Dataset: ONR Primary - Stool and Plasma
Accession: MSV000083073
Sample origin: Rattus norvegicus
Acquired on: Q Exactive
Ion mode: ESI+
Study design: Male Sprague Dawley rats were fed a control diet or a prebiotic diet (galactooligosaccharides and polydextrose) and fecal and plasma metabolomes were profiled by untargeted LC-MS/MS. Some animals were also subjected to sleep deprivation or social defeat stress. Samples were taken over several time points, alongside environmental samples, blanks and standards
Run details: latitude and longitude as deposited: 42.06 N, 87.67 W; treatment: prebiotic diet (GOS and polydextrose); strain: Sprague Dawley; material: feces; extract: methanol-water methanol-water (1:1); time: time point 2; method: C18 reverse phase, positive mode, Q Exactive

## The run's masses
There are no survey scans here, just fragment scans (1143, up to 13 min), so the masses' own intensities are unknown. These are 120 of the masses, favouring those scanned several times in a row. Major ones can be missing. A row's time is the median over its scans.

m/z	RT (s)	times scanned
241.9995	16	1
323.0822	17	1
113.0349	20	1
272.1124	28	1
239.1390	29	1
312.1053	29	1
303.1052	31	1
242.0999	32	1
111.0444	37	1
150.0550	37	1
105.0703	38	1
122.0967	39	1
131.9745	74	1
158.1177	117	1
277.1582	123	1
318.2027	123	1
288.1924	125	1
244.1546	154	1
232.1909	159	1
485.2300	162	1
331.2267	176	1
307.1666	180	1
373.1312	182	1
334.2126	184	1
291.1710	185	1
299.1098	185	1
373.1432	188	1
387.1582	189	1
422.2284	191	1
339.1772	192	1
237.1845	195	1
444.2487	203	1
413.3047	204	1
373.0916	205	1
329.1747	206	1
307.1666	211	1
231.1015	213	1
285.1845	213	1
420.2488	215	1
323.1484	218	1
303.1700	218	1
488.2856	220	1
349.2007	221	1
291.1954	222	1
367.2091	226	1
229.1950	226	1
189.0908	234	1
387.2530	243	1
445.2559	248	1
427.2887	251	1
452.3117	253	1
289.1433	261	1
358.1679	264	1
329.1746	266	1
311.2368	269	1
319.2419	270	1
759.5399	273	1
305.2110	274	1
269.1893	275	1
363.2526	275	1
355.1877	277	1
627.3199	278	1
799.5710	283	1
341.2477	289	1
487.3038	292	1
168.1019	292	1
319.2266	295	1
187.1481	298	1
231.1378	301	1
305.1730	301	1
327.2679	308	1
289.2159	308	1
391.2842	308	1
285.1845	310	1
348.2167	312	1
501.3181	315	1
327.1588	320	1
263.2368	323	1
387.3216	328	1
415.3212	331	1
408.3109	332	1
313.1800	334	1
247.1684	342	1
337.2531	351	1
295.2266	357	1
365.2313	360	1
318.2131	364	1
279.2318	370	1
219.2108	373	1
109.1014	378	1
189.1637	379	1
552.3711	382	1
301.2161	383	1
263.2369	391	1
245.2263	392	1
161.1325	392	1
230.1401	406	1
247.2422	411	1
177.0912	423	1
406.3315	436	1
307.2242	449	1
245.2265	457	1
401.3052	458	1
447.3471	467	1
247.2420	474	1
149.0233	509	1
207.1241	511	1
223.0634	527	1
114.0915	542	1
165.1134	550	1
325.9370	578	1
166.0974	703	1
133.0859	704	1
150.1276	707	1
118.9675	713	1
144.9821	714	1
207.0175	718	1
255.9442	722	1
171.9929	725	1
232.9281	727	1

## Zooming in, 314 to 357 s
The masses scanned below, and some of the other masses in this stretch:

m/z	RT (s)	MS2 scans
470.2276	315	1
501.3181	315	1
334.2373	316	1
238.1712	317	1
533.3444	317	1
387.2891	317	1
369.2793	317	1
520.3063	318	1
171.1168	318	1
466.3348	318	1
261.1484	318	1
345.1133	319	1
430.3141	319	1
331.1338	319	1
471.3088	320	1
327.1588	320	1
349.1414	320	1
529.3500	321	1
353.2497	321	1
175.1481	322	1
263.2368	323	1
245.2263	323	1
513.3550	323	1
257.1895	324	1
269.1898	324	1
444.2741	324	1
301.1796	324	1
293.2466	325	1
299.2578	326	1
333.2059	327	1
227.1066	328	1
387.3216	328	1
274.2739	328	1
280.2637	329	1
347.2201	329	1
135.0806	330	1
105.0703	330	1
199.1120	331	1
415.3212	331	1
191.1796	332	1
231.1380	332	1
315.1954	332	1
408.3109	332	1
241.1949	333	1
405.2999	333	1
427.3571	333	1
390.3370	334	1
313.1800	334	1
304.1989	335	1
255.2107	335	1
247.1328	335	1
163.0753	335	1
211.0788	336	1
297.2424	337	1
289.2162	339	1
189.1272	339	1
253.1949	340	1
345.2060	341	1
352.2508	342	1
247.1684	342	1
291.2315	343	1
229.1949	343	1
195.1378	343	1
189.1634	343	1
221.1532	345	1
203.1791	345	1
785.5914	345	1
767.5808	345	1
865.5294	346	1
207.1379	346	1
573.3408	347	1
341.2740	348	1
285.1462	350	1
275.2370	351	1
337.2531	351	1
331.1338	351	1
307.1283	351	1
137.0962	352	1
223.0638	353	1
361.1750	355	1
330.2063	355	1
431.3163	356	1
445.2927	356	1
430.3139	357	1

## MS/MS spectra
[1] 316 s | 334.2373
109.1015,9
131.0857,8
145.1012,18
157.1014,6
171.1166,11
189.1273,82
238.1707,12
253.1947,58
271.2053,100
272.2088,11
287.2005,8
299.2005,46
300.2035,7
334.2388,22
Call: Likely formula C20H28O3 ([M+NH4]+, ion C20H32NO3+).
Structure candidates for C20H28O3 [M+NH4]+, most likely first: CC(C)(O)c1ccc2c(c1)CCC1C(C)(C(=O)O)CCCC21C (18%); Majusanic acid E, CC(CO)c1ccc2c(c1)CCC1C(C)(C(=O)O)CCCC21C (6%); none of these (76%)
Peaks: 334.2388 C20H32NO3+ (precursor); 299.2005 C20H27O2+ loss of H2O + NH3; 287.2005 C19H27O2+ loss of CH5NO; 271.2053 C19H27O+ loss of CH5NO2; 253.1947 C19H25+; 189.1273 C13H17O+; 171.1166 C13H15+; 157.1014 C12H13+; 145.1012 C11H13+; 131.0857 C10H11+; 109.1015 C8H13+

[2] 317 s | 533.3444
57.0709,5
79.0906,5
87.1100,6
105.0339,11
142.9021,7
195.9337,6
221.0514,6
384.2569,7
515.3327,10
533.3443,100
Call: Ion formula probably C29H50NaO7+. This scan alone may not settle the call.

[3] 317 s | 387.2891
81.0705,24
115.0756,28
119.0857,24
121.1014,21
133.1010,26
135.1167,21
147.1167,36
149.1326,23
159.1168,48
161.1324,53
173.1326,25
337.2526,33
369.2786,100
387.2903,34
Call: Ion formula C25H39O3+; adduct and structure open.
Peaks: 387.2903 C25H39O3+ (precursor); 369.2786 C25H37O2+ loss of H2O; 337.2526 C24H33O+; 173.1326 C13H17+; 161.1324 C12H17+; 159.1168 C12H15+; 149.1326 C11H17+; 147.1167 C11H15+; 135.1167 C10H15+; 133.1010 C10H13+; 121.1014 C9H13+; 119.0857 C9H11+; 115.0756 C6H11O2+; 81.0705 C6H9+

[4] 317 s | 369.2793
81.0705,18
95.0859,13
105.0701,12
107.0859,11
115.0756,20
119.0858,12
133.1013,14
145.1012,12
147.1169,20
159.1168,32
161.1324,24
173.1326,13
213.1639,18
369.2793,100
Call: Ion formula C25H37O2+; adduct and structure open. Class: Steroids and steroid derivatives.
Peaks: 369.2793 C25H37O2+ (precursor); 213.1639 C16H21+; 173.1326 C13H17+; 161.1324 C12H17+; 159.1168 C12H15+; 147.1169 C11H15+; 145.1012 C11H13+; 133.1013 C10H13+; 119.0858 C9H11+; 115.0756 C6H11O2+; 107.0859 C8H11+; 105.0701 C8H9+; 95.0859 C7H11+; 81.0705 C6H9+

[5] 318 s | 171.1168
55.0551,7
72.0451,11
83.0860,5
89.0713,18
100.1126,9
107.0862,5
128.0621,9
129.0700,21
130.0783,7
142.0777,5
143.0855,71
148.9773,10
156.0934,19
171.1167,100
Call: Ion formula C13H15+; adduct and structure open. May be an in-source fragment.
Peaks: 171.1167 C13H15+ (precursor); 156.0934 C12H12+•; 143.0855 C11H11+ loss of C2H4; 129.0700 C10H9+ loss of C3H6; 128.0621 C10H8+•; 107.0862 C8H11+ loss of C5H4; 83.0860 C6H11+ loss of C7H4; 55.0551 C4H7+

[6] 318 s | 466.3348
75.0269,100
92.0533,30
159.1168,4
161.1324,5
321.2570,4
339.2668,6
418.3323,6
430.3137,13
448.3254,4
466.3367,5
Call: [M+H]+ of C27H47NO3S; a weak lead is CSCCNC(=O)CCC(C)C1CCC2C3CCC4CC(O)CCC4(C)C3CC(O)C12C or something close to it. Class: Steroids and steroid derivatives.
Structure candidates for C27H47NO3S [M+H]+, most likely first: CSCCNC(=O)CCC(C)C1CCC2C3CCC4CC(O)CCC4(C)C3CC(O)C12C (32%); CSCCNC(=O)CCC(C)C1CCC2C3C(O)CC4CC(O)CCC4(C)C3CCC12C (19%); none of these (49%)
Peaks: 466.3367 C27H48NO3S+ (precursor); 448.3254 C27H46NO2S+ loss of H2O; 430.3137 C27H44NOS+ loss of 2 H2O; 418.3323 C26H44NO3+ loss of CH4S; 161.1324 C12H17+; 159.1168 C12H15+; 92.0533 C3H10NS+; 75.0269 C3H7S+

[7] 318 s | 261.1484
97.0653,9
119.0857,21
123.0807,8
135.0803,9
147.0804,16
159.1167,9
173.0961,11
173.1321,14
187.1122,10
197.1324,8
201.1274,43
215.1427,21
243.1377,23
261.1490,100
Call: Ion formula C16H21O3+; adduct and structure open.
Peaks: 261.1490 C16H21O3+ (precursor); 243.1377 C16H19O2+ loss of H2O; 215.1427 C15H19O+ loss of CH2O2; 201.1274 C14H17O+ loss of C2H4O2; 197.1324 C15H17+ loss of CH2O2 + H2O; 187.1122 C13H15O+ loss of C3H6O2; 173.1321 C13H17+ loss of C3H4O3; 173.0961 C12H13O+ loss of C4H8O2; 159.1167 C12H15+; 147.0804 C10H11O+; 135.0803 C9H11O+; 123.0807 C8H11O+; 119.0857 C9H11+; 97.0653 C6H9O+

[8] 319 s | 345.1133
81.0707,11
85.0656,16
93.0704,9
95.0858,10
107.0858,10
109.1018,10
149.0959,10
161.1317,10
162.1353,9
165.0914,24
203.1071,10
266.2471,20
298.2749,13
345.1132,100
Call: Tentatively CC1(C(=O)NNC(=O)C23CC4CC(CC(C4)C2)C3)CC1(Cl)Cl (C16H22Cl2N2O2, [M+H]+). This scan alone may not settle the call.
Structure candidates for C16H22Cl2N2O2 [M+H]+, most likely first: CC1(C(=O)NNC(=O)C23CC4CC(CC(C4)C2)C3)CC1(Cl)Cl (53%); none of these (47%)
Peaks: 345.1132 C16H23Cl2N2O2+ (precursor); 203.1071 C13H15O2+; 165.0914 C10H13O2+; 149.0959 C10H13O+; 109.1018 C8H13+; 107.0858 C8H11+; 95.0858 C7H11+; 93.0704 C7H9+; 85.0656 C5H9O+; 81.0707 C6H9+

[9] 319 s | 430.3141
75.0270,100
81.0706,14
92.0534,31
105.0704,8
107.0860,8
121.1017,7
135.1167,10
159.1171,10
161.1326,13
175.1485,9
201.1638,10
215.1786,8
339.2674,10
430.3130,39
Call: Elutes with scan 6, and the two masses fit one molecule, C27H47NO3S, as [M+H]+ there and [M+H-2H2O]+ here. So this ion is probably C27H44NOS+.
Structure candidates for C27H47NO3S [M+H-2H2O]+, most likely first: CSCCNC(=O)CCC(C)C1CCC2C3C(O)CC4CC(O)CCC4(C)C3CCC12C (24%); CSCCNC(=O)CCC(C)C1CCC2C3CC(O)C4CC(O)CCC4(C)C3CCC12C (in silico) (11%); CSCCNC(=O)CCC(C)C1CCC2C3CCC4CC(O)CCC4(C)C3CC(O)C12C (4%); none of these (61%)
Peaks: 430.3130 C27H44NOS+ (precursor); 201.1638 C15H21+; 175.1485 C13H19+; 161.1326 C12H17+; 159.1171 C12H15+; 135.1167 C10H15+; 121.1017 C9H13+; 107.0860 C8H11+; 105.0704 C8H9+; 92.0534 C3H10NS+; 81.0706 C6H9+; 75.0270 C3H7S+

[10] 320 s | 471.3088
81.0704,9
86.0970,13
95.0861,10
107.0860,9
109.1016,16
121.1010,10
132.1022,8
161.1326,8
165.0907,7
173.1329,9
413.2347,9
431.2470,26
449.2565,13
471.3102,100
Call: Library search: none. No formula scored well. By mass alone: 173.1329 C13H17+, 161.1326 C12H17+, 132.1022 C6H14NO2+, 121.1010 C9H13+, 109.1016 C8H13+, 107.0860 C8H11+, 95.0861 C7H11+, 86.0970 C5H12N+, 81.0704 C6H9+. Possible markers: 86.0970 (leucine or isoleucine immonium).

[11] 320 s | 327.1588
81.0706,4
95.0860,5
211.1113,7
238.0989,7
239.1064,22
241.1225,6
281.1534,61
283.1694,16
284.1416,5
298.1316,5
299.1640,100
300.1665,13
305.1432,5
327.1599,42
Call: Ion formula C20H23O4+; adduct and structure open.
Peaks: 327.1599 C20H23O4+ (precursor); 299.1640 C19H23O3+ loss of CO; 283.1694 C19H23O2+ loss of CO2; 281.1534 C19H21O2+ loss of CH2O2; 241.1225 C16H17O2+ loss of C4H6O2; 239.1064 C16H15O2+ loss of C4H8O2; 211.1113 C15H15O+; 95.0860 C7H11+; 81.0706 C6H9+

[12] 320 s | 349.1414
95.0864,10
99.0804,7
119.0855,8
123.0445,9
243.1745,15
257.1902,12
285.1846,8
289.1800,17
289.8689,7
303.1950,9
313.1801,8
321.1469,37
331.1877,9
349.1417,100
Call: Ion formula C20H22NaO4+; adduct and structure open. Another ion of the same compound would help confirm this.

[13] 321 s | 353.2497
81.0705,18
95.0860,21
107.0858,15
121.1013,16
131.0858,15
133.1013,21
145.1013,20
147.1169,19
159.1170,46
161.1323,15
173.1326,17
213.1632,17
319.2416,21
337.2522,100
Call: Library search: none. No formula scored well. By mass alone: 161.1323 C12H17+, 147.1169 C11H15+, 145.1013 C11H13+, 133.1013 C10H13+, 131.0858 C10H11+, 121.1013 C9H13+, 107.0858 C8H11+, 95.0860 C7H11+, 81.0705 C6H9+.

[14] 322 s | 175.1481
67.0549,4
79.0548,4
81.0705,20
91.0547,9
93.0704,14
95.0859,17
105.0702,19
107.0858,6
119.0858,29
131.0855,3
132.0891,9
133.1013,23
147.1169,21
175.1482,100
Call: Ion formula C13H19+; adduct and structure open.
Peaks: 175.1482 C13H19+ (precursor); 147.1169 C11H15+ loss of C2H4; 133.1013 C10H13+ loss of C3H6; 131.0855 C10H11+ loss of C3H8; 119.0858 C9H11+ loss of C4H8; 107.0858 C8H11+ loss of C5H8; 105.0702 C8H9+ loss of C5H10; 95.0859 C7H11+ loss of C6H8; 93.0704 C7H9+ loss of C6H10; 91.0547 C7H7+ loss of C6H12; 81.0705 C6H9+ loss of C7H10; 79.0548 C6H7+ loss of C7H12; 67.0549 C5H7+

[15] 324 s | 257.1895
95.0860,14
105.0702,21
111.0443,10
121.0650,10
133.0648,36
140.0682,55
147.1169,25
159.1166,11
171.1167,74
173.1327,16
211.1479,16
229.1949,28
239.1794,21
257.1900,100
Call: Ion formula C18H25O+; adduct and structure open.
Peaks: 257.1900 C18H25O+ (precursor); 239.1794 C18H23+ loss of H2O; 229.1949 C17H25+ loss of CO; 211.1479 C16H19+ loss of C2H6O; 173.1327 C13H17+ loss of C5H8O; 171.1167 C13H15+ loss of C5H10O; 159.1166 C12H15+ loss of C6H10O; 147.1169 C11H15+; 133.0648 C9H9O+; 121.0650 C8H9O+; 105.0702 C8H9+; 95.0860 C7H11+

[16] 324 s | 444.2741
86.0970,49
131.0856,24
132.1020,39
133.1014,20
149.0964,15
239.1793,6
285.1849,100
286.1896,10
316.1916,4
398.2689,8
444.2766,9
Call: Likely formula C26H37NO5 ([M+H]+, ion C26H38NO5+). Class: Prenol lipids.
Structure candidates for C26H37NO5 [M+H]+, most likely first: CCC(C)C(NC(=O)C(C)c1ccc2c(c1)CCC1C(C)(C(=O)O)CCCC21C)C(=O)O (in silico) (10%); none of these (90%)
Peaks: 444.2766 C26H38NO5+ (precursor); 398.2689 C25H36NO3+ loss of CH2O2; 316.1916 C19H26NO3+; 285.1849 C19H25O2+; 239.1793 C18H23+; 149.0964 C10H13O+; 133.1014 C10H13+; 132.1020 C6H14NO2+; 131.0856 C10H11+; 86.0970 C5H12N+

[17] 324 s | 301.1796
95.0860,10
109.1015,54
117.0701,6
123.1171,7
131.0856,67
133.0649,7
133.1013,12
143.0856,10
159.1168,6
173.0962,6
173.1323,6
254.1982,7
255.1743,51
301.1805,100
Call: Ion formula C19H25O3+; adduct and structure open. Class: Prenol lipids.
Peaks: 301.1805 C19H25O3+ (precursor); 255.1743 C18H23O+ loss of CH2O2; 173.1323 C13H17+; 173.0962 C12H13O+; 159.1168 C12H15+; 143.0856 C11H11+; 133.1013 C10H13+; 133.0649 C9H9O+; 131.0856 C10H11+; 123.1171 C9H15+; 117.0701 C9H9+; 109.1015 C8H13+; 95.0860 C7H11+

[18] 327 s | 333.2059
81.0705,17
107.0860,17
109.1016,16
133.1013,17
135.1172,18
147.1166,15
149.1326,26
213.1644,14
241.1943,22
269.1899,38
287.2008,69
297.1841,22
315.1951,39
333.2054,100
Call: Likely formula C20H28O4 ([M+H]+, ion C20H29O4+).
Structure candidates for C20H28O4 [M+H]+, most likely first: pinusolidic acid, C=C1CCC2C(C)(C(=O)O)CCCC2(C)C1CCC1=CCOC1=O (26%); CC1CCC2C3(C)CCCC2(OC3=O)C1(C)CCC1=CC(=O)OC1 (7%); none of these (67%)
Peaks: 333.2054 C20H29O4+ (precursor); 315.1951 C20H27O3+ loss of H2O; 287.2008 C19H27O2+ loss of CH2O2; 269.1899 C19H25O+ loss of CH2O2 + H2O; 213.1644 C16H21+; 149.1326 C11H17+; 147.1166 C11H15+; 135.1172 C10H15+; 133.1013 C10H13+; 109.1016 C8H13+; 107.0860 C8H11+; 81.0705 C6H9+

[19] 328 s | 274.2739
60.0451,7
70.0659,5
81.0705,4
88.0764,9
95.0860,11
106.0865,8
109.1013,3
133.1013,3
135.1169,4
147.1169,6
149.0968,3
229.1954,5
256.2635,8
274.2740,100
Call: Ion formula C16H36NO2+; adduct and structure open.
Peaks: 274.2740 C16H36NO2+ (precursor); 256.2635 C16H34NO+ loss of H2O; 135.1169 C10H15+; 109.1013 C8H13+; 95.0860 C7H11+; 81.0705 C6H9+

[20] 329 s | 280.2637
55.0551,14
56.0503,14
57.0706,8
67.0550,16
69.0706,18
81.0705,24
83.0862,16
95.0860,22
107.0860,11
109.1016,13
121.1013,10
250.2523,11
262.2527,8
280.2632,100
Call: A weak lead: SPB 18:2;O2, C18H35NO2, [M+H-H2O]+.
Peaks: 280.2632 C18H34NO+ (precursor); 262.2527 C18H32N+ loss of H2O; 250.2523 C17H32N+ loss of CH2O; 121.1013 C9H13+; 109.1016 C8H13+; 107.0860 C8H11+; 95.0860 C7H11+; 83.0862 C6H11+; 81.0705 C6H9+; 69.0706 C5H9+; 67.0550 C5H7+; 57.0706 C4H9+; 56.0503 C3H6N+; 55.0551 C4H7+

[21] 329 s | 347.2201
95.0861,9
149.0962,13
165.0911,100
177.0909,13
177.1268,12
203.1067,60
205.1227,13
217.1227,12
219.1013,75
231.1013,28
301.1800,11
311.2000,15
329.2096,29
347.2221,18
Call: Likely formula C21H30O4 ([M+H]+, ion C21H31O4+).
Structure candidates for C21H30O4 [M+H]+, most likely first: 7'-carboxy-alpha-tocotrienol, CC(=CCCC1(C)CCc2c(C)c(O)c(C)c(C)c2O1)CCC(=O)O (34%); CC(=O)Oc1c(C)c(C)c2c(c1C)CCC(C)(CCCC1(C)CO1)O2 (7%); CCOC(=O)C(C)=CCCC1(C)CCc2c(C)c(O)c(C)c(C)c2O1 (5%); none of these (54%)
Peaks: 347.2221 C21H31O4+ (precursor); 311.2000 C21H27O2+ loss of 2 H2O; 301.1800 C19H25O3+ loss of C2H6O; 231.1013 C14H15O3+; 219.1013 C13H15O3+; 217.1227 C14H17O2+; 205.1227 C13H17O2+; 203.1067 C13H15O2+; 177.1268 C12H17O+; 177.0909 C11H13O2+; 165.0911 C10H13O2+; 149.0962 C10H13O+; 95.0861 C7H11+

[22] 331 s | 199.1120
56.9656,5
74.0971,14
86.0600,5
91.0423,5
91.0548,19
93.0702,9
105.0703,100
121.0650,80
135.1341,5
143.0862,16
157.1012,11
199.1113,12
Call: Likely formula C14H14O ([M+H]+, ion C14H15O+).
Structure candidates for C14H14O [M+H]+, most likely first: 4-Phenethylphenol, Oc1ccc(CCc2ccccc2)cc1 (35%); 3-phenethylphenol, Oc1cccc(CCc2ccccc2)c1 (6%); none of these (59%)
Peaks: 199.1113 C14H15O+ (precursor); 157.1012 C12H13+ loss of C2H2O; 143.0862 C11H11+ loss of C3H4O; 121.0650 C8H9O+ loss of C6H6; 105.0703 C8H9+ loss of C6H6O; 93.0702 C7H9+; 91.0548 C7H7+

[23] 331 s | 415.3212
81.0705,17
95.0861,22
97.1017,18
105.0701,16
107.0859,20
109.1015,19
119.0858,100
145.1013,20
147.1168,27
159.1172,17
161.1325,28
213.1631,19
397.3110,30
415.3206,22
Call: Ion formula C27H43O3+; adduct and structure open. Class: Steroids and steroid derivatives.
Structure candidates, most likely first: CC(CCCC(C)C1CCC2C3=CC=C4CC(O)CCC4(C)C3CCC21C)C(=O)O as [M+H]+ (7%); trihydroxycholestanoic acid, CC(CCCC(C)C1CCC2C3C(O)CC4CC(O)CCC4(C)C3CC(O)C12C)C(=O)O as [M+H-2H2O]+ (5%); none of these (88%)
Peaks: 415.3206 C27H43O3+ (precursor); 397.3110 C27H41O2+ loss of H2O; 213.1631 C16H21+; 161.1325 C12H17+; 159.1172 C12H15+; 147.1168 C11H15+; 145.1013 C11H13+; 119.0858 C9H11+; 109.1015 C8H13+; 107.0859 C8H11+; 105.0701 C8H9+; 97.1017 C7H13+; 95.0861 C7H11+; 81.0705 C6H9+

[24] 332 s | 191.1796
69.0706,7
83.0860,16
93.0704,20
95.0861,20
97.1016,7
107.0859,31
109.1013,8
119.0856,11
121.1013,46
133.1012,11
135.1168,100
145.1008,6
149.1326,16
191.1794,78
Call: Ion formula C14H23+; adduct and structure open.
Peaks: 191.1794 C14H23+ (precursor); 149.1326 C11H17+ loss of C3H6; 135.1168 C10H15+ loss of C4H8; 133.1012 C10H13+ loss of C4H10; 121.1013 C9H13+ loss of C5H10; 119.0856 C9H11+ loss of C5H12; 109.1013 C8H13+ loss of C6H10; 107.0859 C8H11+ loss of C6H12; 97.1016 C7H13+ loss of C7H10; 95.0861 C7H11+ loss of C7H12; 93.0704 C7H9+ loss of C7H14; 83.0860 C6H11+; 69.0706 C5H9+

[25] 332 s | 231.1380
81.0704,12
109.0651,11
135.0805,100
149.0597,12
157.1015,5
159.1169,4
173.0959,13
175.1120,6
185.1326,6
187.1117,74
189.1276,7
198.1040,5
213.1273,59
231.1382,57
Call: Ion formula C15H19O2+; adduct and structure open.
Structure candidates for C15H20O3 [M+H-H2O]+, most likely first: Cc1ccc2c(c1C)OC(C)(CCC(=O)O)CC2 (16%); none of these (84%)
Peaks: 231.1382 C15H19O2+ (precursor); 213.1273 C15H17O+ loss of H2O; 189.1276 C13H17O+ loss of C2H2O; 187.1117 C13H15O+ loss of C2H4O; 185.1326 C14H17+ loss of CH2O2; 175.1120 C12H15O+ loss of C3H4O; 173.0959 C12H13O+ loss of C3H6O; 159.1169 C12H15+ loss of C3H4O2; 157.1015 C12H13+ loss of C3H6O2; 149.0597 C9H9O2+ loss of C6H10; 135.0805 C9H11O+ loss of C6H8O; 109.0651 C7H9O+; 81.0704 C6H9+

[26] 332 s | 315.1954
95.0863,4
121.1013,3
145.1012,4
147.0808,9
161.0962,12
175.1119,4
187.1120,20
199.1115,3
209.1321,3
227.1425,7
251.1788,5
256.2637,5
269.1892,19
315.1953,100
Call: Comes out with scan 18, and together they fit one molecule, C20H28O4, as [M+H]+ there and [M+H-H2O]+ here. The ion is then C20H27O3+.
Peaks: 315.1953 C20H27O3+ (precursor); 227.1425 C16H19O+ loss of C4H8O2; 209.1321 C16H17+; 199.1115 C14H15O+; 187.1120 C13H15O+; 175.1119 C12H15O+; 161.0962 C11H13O+; 147.0808 C10H11O+; 145.1012 C11H13+; 121.1013 C9H13+; 95.0863 C7H11+

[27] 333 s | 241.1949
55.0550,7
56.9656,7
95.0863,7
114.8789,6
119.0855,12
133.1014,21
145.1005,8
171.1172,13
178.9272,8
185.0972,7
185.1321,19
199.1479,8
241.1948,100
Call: [M+H-H2O]+ of C18H26O, probably Tonalide, CC(=O)c1cc2c(cc1C)C(C)(C)C(C)CC2(C)C.
Structure candidates for C18H26O [M+H-H2O]+, most likely first: Tonalide, CC(=O)c1cc2c(cc1C)C(C)(C)C(C)CC2(C)C (81%); 1,1,4a,6,7-pentamethyl-3,4,9,9a-tetrahydro-2H-fluoren-9-ol, Cc1cc2c(cc1C)C1(C)CCCC(C)(C)C1C2O (7%); none of these (12%)
Peaks: 241.1948 C18H25+ (precursor); 199.1479 C15H19+ loss of C3H6; 185.1321 C14H17+ loss of C4H8; 171.1172 C13H15+ loss of C5H10; 145.1005 C11H13+ loss of C7H12; 133.1014 C10H13+; 119.0855 C9H11+; 95.0863 C7H11+; 55.0550 C4H7+

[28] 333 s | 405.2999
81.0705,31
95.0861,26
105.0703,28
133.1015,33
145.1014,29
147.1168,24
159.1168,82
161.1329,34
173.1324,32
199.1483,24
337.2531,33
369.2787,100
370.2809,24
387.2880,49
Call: [M+H]+ of C25H40O4; probably COC(=O)CCC(C)C1CCC2C3CC(=O)C4CC(O)CCC4(C)C3CCC12C or a near isomer. Class: Steroids and steroid derivatives.
Structure candidates for C25H40O4 [M+H]+, most likely first: COC(=O)CCC(C)C1CCC2C3CC(=O)C4CC(O)CCC4(C)C3CCC12C (10%); COC(=O)CCC(C)C1CCC2C3C(=O)CC4CC(O)CCC4(C)C3CCC12C (10%); COC(=O)CCC(C)C1CCC2C3CCC4CC(O)CCC4(C)C34OC4CC12C (6%); COC(=O)CCC(C)C1CCC2C3CCC4COC(=O)CCC4(C)C3CCC12C (3%); COC(=O)CCC(C)C1CCC2C3CCC4CC(=O)CCC4(C)C3CC(O)C12C (3%); none of these (68%)
Peaks: 369.2787 C25H37O2+ loss of 2 H2O; 337.2531 C24H33O+; 199.1483 C15H19+; 173.1324 C13H17+; 161.1329 C12H17+; 159.1168 C12H15+; 147.1168 C11H15+; 145.1014 C11H13+; 133.1015 C10H13+; 105.0703 C8H9+; 95.0861 C7H11+; 81.0705 C6H9+

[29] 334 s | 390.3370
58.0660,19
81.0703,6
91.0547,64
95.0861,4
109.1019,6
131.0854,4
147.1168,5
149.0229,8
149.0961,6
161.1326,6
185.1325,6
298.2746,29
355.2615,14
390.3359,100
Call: Likely formula C25H44NO2 ([M]+, ion C25H44NO2+). Class: Benzene and substituted derivatives.
Structure candidates for C25H44NO2 [M]+, most likely first: C[N+](C)(CCCCCCCCCCCCCCCC(=O)O)Cc1ccccc1 (in silico) (20%); COC(=O)CCCCCCCCCCCCCC[N+](C)(C)Cc1ccccc1 (in silico) (3%); none of these (77%)
Peaks: 390.3359 C25H44NO2+ (precursor); 298.2746 C18H36NO2+ loss of C7H8; 185.1325 C14H17+; 161.1326 C12H17+; 149.0961 C10H13O+; 147.1168 C11H15+; 131.0854 C10H11+; 109.1019 C8H13+; 95.0861 C7H11+; 91.0547 C7H7+; 81.0703 C6H9+; 58.0660 C3H8N+

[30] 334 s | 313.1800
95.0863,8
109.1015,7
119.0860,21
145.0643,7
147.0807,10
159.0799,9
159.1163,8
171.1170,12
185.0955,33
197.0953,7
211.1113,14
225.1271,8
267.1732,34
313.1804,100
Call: Ion formula C20H25O3+; adduct and structure open.
Peaks: 313.1804 C20H25O3+ (precursor); 225.1271 C16H17O+ loss of C4H8O2; 211.1113 C15H15O+; 185.0955 C13H13O+; 171.1170 C13H15+; 159.1163 C12H15+; 159.0799 C11H11O+; 147.0807 C10H11O+; 145.0643 C10H9O+; 119.0860 C9H11+; 109.1015 C8H13+; 95.0863 C7H11+

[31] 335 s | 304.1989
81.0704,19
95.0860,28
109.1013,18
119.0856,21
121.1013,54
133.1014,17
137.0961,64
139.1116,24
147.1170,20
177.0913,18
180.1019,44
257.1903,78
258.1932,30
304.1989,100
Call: Ion formula probably C19H27O3+. The selected precursor is its M+1 isotope peak.

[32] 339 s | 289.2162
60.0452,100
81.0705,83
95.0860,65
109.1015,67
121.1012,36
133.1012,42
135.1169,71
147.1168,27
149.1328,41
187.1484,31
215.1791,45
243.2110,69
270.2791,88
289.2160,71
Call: Ion formula C19H29O2+; adduct and structure open.
Peaks: 289.2160 C19H29O2+ (precursor); 243.2110 C18H27+ loss of CH2O2; 215.1791 C16H23+ loss of C3H6O2; 187.1484 C14H19+; 149.1328 C11H17+; 147.1168 C11H15+; 135.1169 C10H15+; 133.1012 C10H13+; 121.1012 C9H13+; 109.1015 C8H13+; 95.0860 C7H11+; 81.0705 C6H9+

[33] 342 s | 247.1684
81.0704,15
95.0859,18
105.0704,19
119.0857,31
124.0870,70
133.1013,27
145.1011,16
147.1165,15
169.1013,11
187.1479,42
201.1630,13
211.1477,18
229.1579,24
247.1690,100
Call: Ion formula C16H23O2+; adduct and structure open.
Peaks: 247.1690 C16H23O2+ (precursor); 211.1477 C16H19+ loss of 2 H2O; 187.1479 C14H19+ loss of C2H4O2; 169.1013 C13H13+; 147.1165 C11H15+; 145.1011 C11H13+; 133.1013 C10H13+; 119.0857 C9H11+; 105.0704 C8H9+; 95.0859 C7H11+; 81.0704 C6H9+

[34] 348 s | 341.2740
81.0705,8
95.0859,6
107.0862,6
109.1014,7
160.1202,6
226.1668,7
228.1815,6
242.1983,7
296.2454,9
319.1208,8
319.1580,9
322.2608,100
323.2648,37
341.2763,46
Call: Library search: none. No formula scored well. By mass alone: 109.1014 C8H13+, 107.0862 C8H11+, 95.0859 C7H11+.

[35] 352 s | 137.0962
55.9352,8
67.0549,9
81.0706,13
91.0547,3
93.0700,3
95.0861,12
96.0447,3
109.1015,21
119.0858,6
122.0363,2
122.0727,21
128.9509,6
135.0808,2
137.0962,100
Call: Likely formula C9H12O ([M+H]+, ion C9H13O+).
Structure candidates for C9H12O [M+H]+, most likely first: 2,4,4-trimethylcyclohexa-2,5-dien-1-one, CC1=CC(C)(C)C=CC1=O (22%); 2,3,6-Trimethylphenol, Cc1ccc(C)c(O)c1C (15%); 2,3,5-trimethylphenol, Cc1cc(C)c(C)c(O)c1 (9%); 2,3,4-trimethylcyclohexa-2,5-dien-1-one, CC1=C(C)C(C)C=CC1=O (6%); 3,4,5-trimethylphenol, Cc1cc(O)cc(C)c1C (6%); none of these (42%)
Peaks: 137.0962 C9H13O+ (precursor); 122.0727 C8H10O+•; 119.0858 C9H11+ loss of H2O; 109.1015 C8H13+ loss of CO; 95.0861 C7H11+ loss of C2H2O; 93.0700 C7H9+ loss of C2H4O; 91.0547 C7H7+ loss of C2H6O; 81.0706 C6H9+ loss of C3H4O; 67.0549 C5H7+ loss of C4H6O

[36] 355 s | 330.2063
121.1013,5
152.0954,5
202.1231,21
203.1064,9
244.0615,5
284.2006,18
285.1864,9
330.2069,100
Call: Likely formula C20H27NO3 ([M+H]+, ion C20H28NO3+).
Peaks: 330.2069 C20H28NO3+ (precursor); 284.2006 C19H26NO+ loss of CH2O2; 203.1064 C13H15O2+; 202.1231 C13H16NO+; 121.1013 C9H13+

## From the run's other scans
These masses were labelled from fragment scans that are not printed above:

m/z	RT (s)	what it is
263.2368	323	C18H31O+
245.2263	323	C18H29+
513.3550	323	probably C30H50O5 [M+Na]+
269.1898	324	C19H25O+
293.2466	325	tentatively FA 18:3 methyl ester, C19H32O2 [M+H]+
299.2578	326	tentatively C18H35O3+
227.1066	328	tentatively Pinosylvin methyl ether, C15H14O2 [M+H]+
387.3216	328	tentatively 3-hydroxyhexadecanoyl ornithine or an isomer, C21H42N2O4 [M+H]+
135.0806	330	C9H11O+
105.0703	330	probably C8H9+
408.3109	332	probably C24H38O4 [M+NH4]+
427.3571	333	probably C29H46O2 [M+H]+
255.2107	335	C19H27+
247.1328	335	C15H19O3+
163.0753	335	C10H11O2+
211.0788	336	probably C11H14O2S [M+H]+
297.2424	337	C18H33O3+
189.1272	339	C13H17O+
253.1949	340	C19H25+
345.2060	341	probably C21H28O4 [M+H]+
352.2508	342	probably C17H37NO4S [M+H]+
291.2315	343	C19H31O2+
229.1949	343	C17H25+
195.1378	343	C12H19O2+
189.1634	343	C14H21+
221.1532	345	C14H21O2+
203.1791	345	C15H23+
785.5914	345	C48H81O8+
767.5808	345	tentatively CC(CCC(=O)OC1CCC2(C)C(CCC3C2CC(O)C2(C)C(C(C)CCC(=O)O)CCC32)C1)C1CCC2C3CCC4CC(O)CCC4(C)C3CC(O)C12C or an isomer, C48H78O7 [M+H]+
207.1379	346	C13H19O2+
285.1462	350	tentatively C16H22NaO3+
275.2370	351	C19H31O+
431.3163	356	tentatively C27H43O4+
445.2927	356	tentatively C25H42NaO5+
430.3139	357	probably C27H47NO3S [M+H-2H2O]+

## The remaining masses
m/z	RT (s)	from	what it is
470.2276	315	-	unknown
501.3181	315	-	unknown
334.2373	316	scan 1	probably C20H28O3 [M+NH4]+
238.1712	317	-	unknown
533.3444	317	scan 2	tentatively C29H50NaO7+
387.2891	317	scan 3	C25H39O3+
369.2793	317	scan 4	C25H37O2+
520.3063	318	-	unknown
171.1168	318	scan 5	C13H15+
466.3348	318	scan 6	tentatively CSCCNC(=O)CCC(C)C1CCC2C3CCC4CC(O)CCC4(C)C3CC(O)C12C or an isomer, C27H47NO3S [M+H]+
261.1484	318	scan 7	C16H21O3+
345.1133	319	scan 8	tentatively CC1(C(=O)NNC(=O)C23CC4CC(CC(C4)C2)C3)CC1(Cl)Cl, C16H22Cl2N2O2 [M+H]+
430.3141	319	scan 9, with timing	probably [M+H-2H2O]+ of the molecule that gives 466.3348 (C27H47NO3S)
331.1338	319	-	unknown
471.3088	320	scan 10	unknown
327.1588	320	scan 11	C20H23O4+
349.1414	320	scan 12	probably C20H22NaO4+
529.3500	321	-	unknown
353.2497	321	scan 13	unknown
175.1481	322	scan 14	C13H19+
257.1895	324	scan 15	C18H25O+
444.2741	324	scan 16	probably C26H37NO5 [M+H]+
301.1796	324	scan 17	C19H25O3+
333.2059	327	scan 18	probably C20H28O4 [M+H]+
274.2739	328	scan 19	C16H36NO2+
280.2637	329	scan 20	tentatively SPB 18:2;O2, C18H35NO2 [M+H-H2O]+
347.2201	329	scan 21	probably C21H30O4 [M+H]+
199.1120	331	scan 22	probably C14H14O [M+H]+
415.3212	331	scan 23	C27H43O3+
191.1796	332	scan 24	C14H23+
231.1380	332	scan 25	C15H19O2+
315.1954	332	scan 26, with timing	probably [M+H-H2O]+ of the molecule that gives 333.2059 (C20H28O4)
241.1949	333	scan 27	likely Tonalide, C18H26O [M+H-H2O]+
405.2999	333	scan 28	likely COC(=O)CCC(C)C1CCC2C3CC(=O)C4CC(O)CCC4(C)C3CCC12C or an isomer, C25H40O4 [M+H]+
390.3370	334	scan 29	probably C25H44NO2 [M]+
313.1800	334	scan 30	C20H25O3+
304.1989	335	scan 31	perhaps an isotope peak of C19H27O3+
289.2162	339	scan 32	C19H29O2+
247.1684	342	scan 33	C16H23O2+
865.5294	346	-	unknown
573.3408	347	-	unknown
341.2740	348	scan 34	unknown
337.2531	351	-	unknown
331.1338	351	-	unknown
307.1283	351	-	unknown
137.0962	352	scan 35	probably C9H12O [M+H]+
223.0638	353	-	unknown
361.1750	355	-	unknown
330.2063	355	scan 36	probably C20H27NO3 [M+H]+

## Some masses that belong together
- At 318 s, 2 masses probably come from one molecule, tentatively CSCCNC(=O)CCC(C)C1CCC2C3CCC4CC(O)CCC4(C)C3CC(O)C12C or an isomer (C27H47NO3S): 466.3348 [M+H]+ and 430.3141 [M+H-2H2O]+.
- At 327 s, 2 masses probably come from one molecule, C20H28O4: 333.2059 [M+H]+ and 315.1954 [M+H-H2O]+.